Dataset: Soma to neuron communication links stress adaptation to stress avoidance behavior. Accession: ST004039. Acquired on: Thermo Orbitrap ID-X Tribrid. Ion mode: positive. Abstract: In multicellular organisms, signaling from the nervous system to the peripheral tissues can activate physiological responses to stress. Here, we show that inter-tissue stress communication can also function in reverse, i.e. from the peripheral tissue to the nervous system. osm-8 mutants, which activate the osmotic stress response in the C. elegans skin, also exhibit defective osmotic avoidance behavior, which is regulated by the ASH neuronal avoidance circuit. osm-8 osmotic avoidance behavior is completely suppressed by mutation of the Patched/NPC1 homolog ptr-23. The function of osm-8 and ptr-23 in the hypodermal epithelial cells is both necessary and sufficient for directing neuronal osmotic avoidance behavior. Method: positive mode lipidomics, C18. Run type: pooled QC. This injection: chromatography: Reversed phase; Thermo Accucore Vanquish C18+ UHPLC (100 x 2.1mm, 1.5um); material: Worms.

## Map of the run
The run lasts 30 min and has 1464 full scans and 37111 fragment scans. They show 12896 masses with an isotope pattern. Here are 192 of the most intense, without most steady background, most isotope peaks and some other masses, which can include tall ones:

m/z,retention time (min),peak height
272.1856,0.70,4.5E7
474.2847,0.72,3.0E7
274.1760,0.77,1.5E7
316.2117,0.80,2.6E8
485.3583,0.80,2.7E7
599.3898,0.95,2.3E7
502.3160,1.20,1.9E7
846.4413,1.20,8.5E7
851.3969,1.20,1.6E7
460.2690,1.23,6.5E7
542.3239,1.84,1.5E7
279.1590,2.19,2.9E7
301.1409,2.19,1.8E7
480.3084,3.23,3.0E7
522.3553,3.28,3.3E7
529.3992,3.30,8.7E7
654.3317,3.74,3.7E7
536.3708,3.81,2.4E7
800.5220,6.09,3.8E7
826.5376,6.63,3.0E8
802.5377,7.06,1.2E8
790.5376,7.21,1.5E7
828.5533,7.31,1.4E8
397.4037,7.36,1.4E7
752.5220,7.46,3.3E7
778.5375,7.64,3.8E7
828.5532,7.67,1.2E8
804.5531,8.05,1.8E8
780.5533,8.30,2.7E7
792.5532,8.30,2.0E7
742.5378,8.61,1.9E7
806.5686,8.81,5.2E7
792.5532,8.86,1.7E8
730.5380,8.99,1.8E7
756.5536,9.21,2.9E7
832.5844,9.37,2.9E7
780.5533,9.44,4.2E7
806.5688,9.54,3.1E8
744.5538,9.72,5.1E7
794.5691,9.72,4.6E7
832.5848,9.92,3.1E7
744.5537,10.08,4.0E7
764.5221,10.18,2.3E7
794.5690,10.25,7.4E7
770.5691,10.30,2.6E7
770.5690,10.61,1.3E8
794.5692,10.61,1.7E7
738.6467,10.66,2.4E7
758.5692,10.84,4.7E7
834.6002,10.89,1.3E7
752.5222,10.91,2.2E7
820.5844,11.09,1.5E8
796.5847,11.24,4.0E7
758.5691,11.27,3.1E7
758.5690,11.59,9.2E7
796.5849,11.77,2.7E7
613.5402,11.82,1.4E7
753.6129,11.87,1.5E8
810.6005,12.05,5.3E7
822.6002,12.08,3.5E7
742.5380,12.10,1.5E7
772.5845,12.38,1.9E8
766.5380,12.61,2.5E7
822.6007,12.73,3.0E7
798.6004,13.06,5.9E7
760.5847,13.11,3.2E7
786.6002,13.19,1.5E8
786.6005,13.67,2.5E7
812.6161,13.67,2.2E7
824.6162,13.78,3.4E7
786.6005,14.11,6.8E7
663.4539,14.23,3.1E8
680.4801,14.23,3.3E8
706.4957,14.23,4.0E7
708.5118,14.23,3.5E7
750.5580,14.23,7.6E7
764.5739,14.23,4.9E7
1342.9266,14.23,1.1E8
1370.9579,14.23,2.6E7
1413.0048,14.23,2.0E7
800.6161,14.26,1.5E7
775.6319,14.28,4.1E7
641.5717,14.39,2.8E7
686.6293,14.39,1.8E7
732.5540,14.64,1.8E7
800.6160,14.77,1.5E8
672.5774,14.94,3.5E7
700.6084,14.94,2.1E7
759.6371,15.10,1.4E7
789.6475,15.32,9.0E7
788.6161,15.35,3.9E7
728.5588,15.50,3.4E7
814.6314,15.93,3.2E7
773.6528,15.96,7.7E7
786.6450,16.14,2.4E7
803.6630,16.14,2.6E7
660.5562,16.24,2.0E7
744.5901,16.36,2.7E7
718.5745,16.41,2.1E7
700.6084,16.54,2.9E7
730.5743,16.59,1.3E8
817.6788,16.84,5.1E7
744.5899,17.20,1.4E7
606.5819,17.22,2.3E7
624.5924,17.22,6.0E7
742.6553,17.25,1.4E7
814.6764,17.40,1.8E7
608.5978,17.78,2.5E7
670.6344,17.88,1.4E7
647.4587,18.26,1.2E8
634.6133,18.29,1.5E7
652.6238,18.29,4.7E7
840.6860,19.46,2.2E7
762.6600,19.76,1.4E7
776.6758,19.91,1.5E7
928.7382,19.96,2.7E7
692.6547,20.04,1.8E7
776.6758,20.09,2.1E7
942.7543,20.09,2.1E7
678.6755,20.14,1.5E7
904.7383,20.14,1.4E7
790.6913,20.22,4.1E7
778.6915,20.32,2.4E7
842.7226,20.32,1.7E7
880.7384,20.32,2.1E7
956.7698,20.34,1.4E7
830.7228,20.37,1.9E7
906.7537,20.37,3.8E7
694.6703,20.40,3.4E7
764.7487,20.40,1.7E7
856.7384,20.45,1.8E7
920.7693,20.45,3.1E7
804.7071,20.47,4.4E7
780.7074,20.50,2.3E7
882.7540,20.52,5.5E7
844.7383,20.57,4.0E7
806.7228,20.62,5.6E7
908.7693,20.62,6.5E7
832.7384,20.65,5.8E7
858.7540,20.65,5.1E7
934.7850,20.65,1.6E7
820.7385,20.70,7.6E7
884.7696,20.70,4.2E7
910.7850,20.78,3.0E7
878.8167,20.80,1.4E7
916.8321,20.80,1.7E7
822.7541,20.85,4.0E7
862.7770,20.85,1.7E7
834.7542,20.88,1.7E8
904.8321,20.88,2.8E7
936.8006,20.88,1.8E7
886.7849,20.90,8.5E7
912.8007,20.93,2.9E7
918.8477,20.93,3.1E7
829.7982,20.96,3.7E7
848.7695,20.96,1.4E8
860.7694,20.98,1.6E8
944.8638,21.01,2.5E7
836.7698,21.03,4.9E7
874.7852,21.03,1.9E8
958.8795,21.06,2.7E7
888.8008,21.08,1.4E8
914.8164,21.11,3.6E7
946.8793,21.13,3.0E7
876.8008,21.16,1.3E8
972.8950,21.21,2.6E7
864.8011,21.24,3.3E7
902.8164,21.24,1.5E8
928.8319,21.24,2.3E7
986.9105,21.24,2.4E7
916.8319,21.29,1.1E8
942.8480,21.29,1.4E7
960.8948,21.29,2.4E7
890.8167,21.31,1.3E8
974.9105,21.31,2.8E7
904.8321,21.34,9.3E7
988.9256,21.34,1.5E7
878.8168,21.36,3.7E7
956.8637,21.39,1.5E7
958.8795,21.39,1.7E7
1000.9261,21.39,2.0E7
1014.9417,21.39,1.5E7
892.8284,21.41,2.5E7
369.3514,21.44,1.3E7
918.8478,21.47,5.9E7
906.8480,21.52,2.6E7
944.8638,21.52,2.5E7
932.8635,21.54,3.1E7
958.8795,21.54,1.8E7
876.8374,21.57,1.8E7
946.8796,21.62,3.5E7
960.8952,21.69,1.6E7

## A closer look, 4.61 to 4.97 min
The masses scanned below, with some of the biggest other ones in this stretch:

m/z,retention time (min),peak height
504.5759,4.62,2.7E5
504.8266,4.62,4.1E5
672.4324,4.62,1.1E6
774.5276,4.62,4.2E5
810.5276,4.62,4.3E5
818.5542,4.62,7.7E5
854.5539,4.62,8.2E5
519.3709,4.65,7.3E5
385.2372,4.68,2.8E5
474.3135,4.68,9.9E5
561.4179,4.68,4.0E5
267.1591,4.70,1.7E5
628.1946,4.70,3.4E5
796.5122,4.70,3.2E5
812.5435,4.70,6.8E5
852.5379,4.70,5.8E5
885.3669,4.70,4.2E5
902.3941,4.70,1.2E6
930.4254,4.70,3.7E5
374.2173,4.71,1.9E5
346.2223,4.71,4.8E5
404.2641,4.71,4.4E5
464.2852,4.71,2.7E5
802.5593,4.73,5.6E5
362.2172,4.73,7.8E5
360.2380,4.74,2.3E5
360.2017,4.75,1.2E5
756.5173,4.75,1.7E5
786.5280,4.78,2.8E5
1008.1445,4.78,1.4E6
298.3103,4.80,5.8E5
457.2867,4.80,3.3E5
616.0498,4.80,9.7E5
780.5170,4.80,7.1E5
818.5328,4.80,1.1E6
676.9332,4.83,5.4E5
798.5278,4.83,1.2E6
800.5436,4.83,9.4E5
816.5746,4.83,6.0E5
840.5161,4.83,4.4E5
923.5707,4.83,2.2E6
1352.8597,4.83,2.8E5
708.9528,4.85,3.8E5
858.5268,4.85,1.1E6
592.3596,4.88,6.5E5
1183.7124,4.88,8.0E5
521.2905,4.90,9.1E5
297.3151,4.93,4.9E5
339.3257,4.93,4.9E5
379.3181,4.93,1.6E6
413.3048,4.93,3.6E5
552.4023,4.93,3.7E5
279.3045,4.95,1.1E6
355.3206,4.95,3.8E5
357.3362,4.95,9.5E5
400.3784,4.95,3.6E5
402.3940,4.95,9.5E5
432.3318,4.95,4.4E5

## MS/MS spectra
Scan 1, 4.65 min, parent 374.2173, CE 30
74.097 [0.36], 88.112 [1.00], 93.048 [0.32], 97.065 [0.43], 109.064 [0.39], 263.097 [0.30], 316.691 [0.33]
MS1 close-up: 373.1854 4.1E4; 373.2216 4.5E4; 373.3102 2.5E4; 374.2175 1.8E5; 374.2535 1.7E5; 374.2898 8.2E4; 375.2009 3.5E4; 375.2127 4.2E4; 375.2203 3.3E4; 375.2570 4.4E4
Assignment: Tentative composition C18H32NO7+. This scan alone may not settle the call. (p = 0.83) The spectrum may be mixed.
Peak assignments: 97.065 C6H9O+; 88.112 C5H14N+; 74.097 C4H12N+

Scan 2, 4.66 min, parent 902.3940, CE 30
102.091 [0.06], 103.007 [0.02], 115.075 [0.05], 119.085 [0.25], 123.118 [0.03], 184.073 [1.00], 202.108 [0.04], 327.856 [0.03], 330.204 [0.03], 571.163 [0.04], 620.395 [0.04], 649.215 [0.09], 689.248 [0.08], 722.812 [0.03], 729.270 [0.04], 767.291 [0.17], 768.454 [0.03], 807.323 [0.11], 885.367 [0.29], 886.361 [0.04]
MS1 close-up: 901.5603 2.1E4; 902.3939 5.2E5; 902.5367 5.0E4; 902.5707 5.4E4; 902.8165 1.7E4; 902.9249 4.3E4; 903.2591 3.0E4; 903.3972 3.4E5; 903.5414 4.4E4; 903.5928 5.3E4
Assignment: Losses from the precursor: NH3 to 885.367. Low-mass fragments fit 119.085 C9H11+, 102.091 C5H12NO+. No formula scored well. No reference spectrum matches.

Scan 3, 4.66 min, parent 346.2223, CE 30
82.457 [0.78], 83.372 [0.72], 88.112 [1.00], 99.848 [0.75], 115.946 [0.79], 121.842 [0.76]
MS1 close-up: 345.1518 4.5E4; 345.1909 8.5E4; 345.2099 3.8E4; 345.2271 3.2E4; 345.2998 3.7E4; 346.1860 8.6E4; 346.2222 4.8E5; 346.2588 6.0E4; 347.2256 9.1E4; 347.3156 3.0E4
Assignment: Tentative composition C17H32NO6+. This scan alone may not settle the call. Some main peaks are unassigned, so the spectrum may be mixed.

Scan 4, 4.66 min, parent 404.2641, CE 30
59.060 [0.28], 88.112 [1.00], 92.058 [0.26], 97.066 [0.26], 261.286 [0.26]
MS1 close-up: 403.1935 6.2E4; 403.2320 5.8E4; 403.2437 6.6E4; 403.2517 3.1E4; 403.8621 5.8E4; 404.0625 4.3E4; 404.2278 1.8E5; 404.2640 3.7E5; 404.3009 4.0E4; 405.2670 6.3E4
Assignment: Tentative composition C20H38NO7+. This scan alone may not settle the call. The spectrum may be mixed.

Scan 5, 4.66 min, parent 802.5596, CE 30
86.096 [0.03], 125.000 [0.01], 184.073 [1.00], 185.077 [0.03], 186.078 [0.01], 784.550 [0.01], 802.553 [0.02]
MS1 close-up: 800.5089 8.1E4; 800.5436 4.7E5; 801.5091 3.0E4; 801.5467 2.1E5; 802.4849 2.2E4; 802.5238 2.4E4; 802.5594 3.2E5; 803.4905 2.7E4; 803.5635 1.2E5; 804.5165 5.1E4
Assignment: Tentative composition C43H81NO10P+.
Peak assignments: 802.553 C43H81NO10P+ precursor; 184.073 C5H15NO4P+

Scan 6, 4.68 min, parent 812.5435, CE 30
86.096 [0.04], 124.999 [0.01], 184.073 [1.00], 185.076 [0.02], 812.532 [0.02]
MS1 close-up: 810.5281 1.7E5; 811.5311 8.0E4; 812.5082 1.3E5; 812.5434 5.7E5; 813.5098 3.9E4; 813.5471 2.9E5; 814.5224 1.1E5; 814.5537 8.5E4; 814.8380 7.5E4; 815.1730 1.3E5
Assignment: Tentative composition C44H79NO10P+. (p = 0.70). Likely class: Glycerophospholipids.
Peak assignments: 184.073 C5H15NO4P+

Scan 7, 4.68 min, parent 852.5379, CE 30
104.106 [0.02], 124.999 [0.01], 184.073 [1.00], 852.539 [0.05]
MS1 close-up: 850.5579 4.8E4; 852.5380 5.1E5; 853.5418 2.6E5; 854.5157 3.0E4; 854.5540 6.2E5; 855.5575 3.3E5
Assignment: Tentative composition C46H79NO11P+. (p = 0.81). Likely class: Glycerophospholipids.
Peak assignments: 852.539 C46H79NO11P+ precursor; 184.073 C5H15NO4P+

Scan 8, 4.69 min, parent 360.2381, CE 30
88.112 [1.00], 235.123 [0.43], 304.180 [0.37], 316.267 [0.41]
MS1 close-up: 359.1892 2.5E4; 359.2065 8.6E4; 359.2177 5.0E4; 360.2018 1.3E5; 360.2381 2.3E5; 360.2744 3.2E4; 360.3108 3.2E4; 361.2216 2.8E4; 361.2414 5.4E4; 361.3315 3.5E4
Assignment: Tentative composition C18H34NO6+. This scan alone may not settle the call. The spectrum may be mixed.

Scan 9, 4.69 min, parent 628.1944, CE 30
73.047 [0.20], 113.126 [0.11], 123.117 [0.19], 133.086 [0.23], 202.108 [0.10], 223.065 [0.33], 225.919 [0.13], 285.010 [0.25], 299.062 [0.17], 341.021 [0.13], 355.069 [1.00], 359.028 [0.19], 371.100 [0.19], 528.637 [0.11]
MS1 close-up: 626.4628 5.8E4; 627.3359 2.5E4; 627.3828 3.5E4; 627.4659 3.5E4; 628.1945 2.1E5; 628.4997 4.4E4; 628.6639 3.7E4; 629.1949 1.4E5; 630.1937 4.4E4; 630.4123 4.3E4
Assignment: Reads as siloxane background ion. (p = 0.95)

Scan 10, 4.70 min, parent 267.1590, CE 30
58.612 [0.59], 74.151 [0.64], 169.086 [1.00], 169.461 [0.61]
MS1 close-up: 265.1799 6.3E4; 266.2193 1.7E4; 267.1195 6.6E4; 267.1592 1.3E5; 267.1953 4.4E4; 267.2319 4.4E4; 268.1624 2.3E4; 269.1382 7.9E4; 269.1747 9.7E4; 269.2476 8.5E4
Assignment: The ion is C15H23O4+. This scan alone may not settle the call. The spectrum may be mixed.

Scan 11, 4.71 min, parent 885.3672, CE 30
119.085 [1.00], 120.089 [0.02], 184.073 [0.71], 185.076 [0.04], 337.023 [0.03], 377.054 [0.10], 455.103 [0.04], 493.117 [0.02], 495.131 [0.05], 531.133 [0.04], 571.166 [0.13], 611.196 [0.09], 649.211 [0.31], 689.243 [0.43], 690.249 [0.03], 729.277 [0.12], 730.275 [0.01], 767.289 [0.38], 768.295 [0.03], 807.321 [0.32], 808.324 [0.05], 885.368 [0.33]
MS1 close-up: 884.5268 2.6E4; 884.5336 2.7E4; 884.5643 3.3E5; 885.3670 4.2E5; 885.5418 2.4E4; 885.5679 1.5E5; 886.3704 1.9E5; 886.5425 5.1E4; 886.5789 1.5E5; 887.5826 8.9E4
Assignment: Losses from the precursor: C6H6 to 807.321. Low-mass fragments fit 119.085 C9H11+. No formula scored well. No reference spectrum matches.

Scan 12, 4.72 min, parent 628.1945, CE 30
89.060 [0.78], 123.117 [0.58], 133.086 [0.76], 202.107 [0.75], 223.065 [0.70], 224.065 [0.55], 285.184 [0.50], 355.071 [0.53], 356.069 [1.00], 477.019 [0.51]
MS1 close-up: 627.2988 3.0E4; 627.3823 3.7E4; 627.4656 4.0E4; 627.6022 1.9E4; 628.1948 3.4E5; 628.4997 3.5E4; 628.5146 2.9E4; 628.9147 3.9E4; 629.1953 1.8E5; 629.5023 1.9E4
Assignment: Reads as siloxane background ion. This scan alone may not settle the call. (p = 0.93)

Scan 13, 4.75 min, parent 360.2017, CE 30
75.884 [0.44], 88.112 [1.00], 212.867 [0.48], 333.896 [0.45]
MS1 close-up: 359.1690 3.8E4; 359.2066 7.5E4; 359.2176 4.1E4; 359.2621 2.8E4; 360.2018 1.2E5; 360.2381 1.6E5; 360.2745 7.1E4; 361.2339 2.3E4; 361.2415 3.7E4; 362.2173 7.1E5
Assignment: Tentative composition C17H30NO7+. This ion alone may not settle the call. Some main peaks are unassigned, so the spectrum may be mixed. The spectrum may be mixed.

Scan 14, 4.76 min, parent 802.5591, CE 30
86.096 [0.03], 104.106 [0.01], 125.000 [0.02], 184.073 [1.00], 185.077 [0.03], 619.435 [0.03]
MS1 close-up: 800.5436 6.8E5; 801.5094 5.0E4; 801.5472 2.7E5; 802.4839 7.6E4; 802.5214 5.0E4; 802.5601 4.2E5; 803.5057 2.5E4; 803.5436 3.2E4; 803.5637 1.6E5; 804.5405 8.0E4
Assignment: Tentative composition C43H81NO10P+.
Peak assignments: 184.073 C5H15NO4P+

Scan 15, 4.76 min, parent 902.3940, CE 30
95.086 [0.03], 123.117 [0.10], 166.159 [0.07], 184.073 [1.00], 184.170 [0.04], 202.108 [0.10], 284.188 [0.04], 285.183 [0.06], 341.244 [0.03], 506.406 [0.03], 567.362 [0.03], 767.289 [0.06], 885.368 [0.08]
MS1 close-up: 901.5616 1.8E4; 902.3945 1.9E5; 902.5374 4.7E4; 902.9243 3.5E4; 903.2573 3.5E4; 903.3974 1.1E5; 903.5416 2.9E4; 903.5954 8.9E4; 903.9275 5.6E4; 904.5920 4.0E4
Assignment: Low-mass fragments fit 166.159 C11H20N+, 123.117 C9H15+. No formula scored well. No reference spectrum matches.

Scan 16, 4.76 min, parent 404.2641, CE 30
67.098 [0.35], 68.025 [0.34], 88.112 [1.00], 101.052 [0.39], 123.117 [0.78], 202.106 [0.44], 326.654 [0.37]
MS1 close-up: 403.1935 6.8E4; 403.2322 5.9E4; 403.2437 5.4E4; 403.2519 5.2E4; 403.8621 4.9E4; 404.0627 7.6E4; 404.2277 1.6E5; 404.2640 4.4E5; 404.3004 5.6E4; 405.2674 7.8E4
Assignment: Tentative composition C20H38NO7+. This scan alone may not settle the call. (p = 0.88).
Peak assignments: 202.106 C9H16NO4+; 123.117 C9H15+; 88.112 C5H14N+

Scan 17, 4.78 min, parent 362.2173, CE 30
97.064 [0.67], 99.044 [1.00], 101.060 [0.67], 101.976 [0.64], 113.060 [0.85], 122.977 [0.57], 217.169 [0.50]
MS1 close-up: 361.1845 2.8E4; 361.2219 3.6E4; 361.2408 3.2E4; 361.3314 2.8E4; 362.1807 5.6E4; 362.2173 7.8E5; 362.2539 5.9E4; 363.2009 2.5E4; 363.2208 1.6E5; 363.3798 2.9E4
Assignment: The ion is C17H32NO7+. (p = 0.97).
Peak assignments: 113.060 C6H9O2+; 101.060 C5H9O2+; 99.044 C5H7O2+; 97.064 C6H9O+
Structure candidates for C17H28O7 [M+NH4]+, most likely first: [6-oxo-6-(2-prop-2-enoyloxyethoxy)hexyl] 6-hydroxyhexanoate, C=CC(=O)OCCOC(=O)CCCCCOC(=O)CCCCCO: 11%; C=CC(=O)OCCCOC(C1COC(C)(C)O1)C1COC(C)(C)O1: 4%; not listed: 85%

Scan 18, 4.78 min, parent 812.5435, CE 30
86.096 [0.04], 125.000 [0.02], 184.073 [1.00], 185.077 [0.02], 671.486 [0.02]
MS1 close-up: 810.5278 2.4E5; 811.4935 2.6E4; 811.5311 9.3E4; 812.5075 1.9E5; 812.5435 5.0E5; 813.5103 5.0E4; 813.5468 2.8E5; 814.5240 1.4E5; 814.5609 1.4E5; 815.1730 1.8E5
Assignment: Tentative composition C44H79NO10P+. (p = 0.70). Likely class: Glycerophospholipids.
Peak assignments: 184.073 C5H15NO4P+; 86.096 C5H12N+

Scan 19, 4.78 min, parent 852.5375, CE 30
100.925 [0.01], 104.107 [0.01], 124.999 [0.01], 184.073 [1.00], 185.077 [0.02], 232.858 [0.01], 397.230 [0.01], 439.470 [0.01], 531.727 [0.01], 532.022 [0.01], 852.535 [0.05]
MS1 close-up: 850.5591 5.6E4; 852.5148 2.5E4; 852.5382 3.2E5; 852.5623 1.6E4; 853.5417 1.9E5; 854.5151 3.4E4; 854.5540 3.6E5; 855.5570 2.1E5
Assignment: Tentative composition C46H79NO11P+. (p = 0.81). Likely class: Glycerophospholipids.
Peak assignments: 852.535 C46H79NO11P+ precursor; 184.073 C5H15NO4P+

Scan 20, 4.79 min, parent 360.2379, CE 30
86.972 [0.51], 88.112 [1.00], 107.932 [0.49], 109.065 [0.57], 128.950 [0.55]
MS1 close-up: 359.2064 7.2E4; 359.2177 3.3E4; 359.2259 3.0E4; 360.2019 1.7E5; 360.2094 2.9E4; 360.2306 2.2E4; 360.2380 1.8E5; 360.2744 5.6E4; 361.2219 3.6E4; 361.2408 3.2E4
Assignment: Tentative composition C18H34NO6+. This scan alone may not settle the call. (p = 0.88) The spectrum may be mixed.
Peak assignments: 109.065 C7H9O+; 88.112 C5H14N+

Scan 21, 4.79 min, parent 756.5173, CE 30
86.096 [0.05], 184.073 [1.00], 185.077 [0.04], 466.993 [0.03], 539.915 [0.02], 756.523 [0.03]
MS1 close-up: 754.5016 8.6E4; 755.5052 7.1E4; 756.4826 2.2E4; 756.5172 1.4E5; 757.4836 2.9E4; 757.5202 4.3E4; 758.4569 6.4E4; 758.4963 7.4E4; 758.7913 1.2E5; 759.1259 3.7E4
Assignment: The ion is C41H75NO9P+. (p = 0.93). Likely class: Glycerophospholipids. This scan alone may not settle the call.
Peak assignments: 756.523 C41H75NO9P+ precursor; 184.073 C5H15NO4P+; 86.096 C5H12N+

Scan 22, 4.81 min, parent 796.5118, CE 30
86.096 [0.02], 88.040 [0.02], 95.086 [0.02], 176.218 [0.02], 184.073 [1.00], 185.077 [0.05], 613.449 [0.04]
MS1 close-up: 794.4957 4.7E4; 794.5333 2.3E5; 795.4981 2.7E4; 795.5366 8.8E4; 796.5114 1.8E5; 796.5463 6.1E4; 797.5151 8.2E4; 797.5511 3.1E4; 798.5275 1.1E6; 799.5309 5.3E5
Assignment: The ion is C43H75NO10P+. (p = 0.98). Likely class: Glycerophospholipids.
Peak assignments: 184.073 C5H15NO4P+
Structure candidates for C43H75NO10P [M]+, most likely first: CCCc1cc(C)c(CCCCCCCCC(=O)OCC(COP(=O)(O)OCC[N+](C)(C)C)OC(=O)CCCCCCCCc2oc(CCC)c(C)c2C)o1 (in silico): 6%; CCCc1cc(C)c(CCCCCCCCC(=O)OC(COC(=O)CCCCCCCCc2oc(CCC)c(C)c2C)COP(=O)(O)OCC[N+](C)(C)C)o1 (in silico): 5%; not listed: 89%

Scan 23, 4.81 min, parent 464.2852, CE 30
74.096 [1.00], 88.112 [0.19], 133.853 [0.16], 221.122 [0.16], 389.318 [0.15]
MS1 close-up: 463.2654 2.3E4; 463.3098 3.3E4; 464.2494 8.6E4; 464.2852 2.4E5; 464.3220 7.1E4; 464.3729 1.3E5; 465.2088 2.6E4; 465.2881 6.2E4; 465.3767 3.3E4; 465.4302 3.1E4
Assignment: Tentative composition C22H42NO9+. This ion alone may not settle the call. (p = 0.70) The spectrum may be mixed.
Peak assignments: 88.112 C5H14N+; 74.096 C4H12N+

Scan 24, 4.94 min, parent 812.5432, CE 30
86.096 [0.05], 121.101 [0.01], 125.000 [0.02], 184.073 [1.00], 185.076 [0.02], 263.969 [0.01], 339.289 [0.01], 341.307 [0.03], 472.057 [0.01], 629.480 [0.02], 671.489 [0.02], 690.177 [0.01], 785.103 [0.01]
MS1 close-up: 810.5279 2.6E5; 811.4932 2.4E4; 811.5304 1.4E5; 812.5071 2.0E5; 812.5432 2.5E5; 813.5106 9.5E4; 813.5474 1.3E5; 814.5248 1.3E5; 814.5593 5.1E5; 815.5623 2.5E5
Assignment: The ion is C44H79NO10P+. (p = 0.97). Likely class: Glycerophospholipids.
Peak assignments: 184.073 C5H15NO4P+; 86.096 C5H12N+

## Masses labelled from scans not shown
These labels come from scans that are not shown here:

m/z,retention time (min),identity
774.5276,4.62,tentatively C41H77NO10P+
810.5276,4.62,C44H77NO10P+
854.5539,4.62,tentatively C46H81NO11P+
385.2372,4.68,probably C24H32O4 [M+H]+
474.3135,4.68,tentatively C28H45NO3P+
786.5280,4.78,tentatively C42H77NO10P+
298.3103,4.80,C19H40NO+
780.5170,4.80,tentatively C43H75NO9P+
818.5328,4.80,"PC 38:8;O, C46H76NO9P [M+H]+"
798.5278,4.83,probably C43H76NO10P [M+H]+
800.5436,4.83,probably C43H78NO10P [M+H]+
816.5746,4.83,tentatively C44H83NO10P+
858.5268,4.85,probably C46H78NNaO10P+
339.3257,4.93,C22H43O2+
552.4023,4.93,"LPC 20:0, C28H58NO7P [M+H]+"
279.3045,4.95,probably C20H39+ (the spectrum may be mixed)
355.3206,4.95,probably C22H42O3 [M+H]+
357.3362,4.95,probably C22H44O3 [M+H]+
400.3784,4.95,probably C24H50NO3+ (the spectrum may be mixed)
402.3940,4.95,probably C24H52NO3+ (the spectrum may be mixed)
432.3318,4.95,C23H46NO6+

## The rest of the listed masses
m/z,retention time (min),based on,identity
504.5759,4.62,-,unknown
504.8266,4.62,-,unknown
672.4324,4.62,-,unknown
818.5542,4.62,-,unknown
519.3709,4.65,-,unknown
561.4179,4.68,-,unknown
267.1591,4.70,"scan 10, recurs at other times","probably C15H23O4+ (the spectrum may be mixed) (perhaps background, or a peak's tail)"
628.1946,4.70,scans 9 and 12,probably a siloxane background ion
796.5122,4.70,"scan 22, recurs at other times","C43H75NO10P+ (perhaps background, or a peak's tail)"
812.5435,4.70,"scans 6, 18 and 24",tentatively C44H79NO10P+
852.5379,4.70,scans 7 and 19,tentatively C46H79NO11P+
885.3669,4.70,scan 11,unknown
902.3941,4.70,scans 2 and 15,unknown
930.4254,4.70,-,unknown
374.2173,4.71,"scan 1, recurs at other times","tentatively C18H32NO7+ (the spectrum may be mixed) (perhaps background, or a peak's tail)"
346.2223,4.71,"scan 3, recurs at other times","tentatively C17H32NO6+ (the spectrum may be mixed) (perhaps background, or a peak's tail)"
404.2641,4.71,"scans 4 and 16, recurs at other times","tentatively C20H38NO7+ (the spectrum may be mixed) (perhaps background, or a peak's tail)"
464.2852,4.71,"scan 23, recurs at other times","tentatively C22H42NO9+ (the spectrum may be mixed) (perhaps background, or a peak's tail)"
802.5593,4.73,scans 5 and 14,tentatively C43H81NO10P+
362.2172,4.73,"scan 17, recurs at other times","C17H32NO7+ (perhaps background, or a peak's tail)"
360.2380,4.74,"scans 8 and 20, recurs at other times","tentatively C18H34NO6+ (the spectrum may be mixed) (perhaps background, or a peak's tail)"
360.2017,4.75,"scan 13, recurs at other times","tentatively C17H30NO7+ (the spectrum may be mixed) (perhaps background, or a peak's tail)"
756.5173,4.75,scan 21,probably C41H75NO9P+
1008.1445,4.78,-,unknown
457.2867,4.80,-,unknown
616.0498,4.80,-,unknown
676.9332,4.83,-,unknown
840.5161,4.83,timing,probably [M+Na]+ of the molecule that gives 818.5328 (PC 38:8;O)
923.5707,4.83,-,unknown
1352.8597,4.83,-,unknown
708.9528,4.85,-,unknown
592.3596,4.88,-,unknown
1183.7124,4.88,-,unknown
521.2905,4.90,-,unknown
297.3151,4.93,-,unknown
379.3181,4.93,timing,probably [M+Na]+ of the molecule that gives 357.3362 (C22H44O3)
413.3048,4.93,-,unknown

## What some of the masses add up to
- At 4.80 min, 2 masses probably come from one molecule, PC 38:8;O (C46H76NO9P): 818.5328 [M+H]+ and 840.5161 [M+Na]+.
- At 4.95 min, 2 masses probably come from one molecule, C22H44O3: 357.3362 [M+H]+ and 379.3181 [M+Na]+.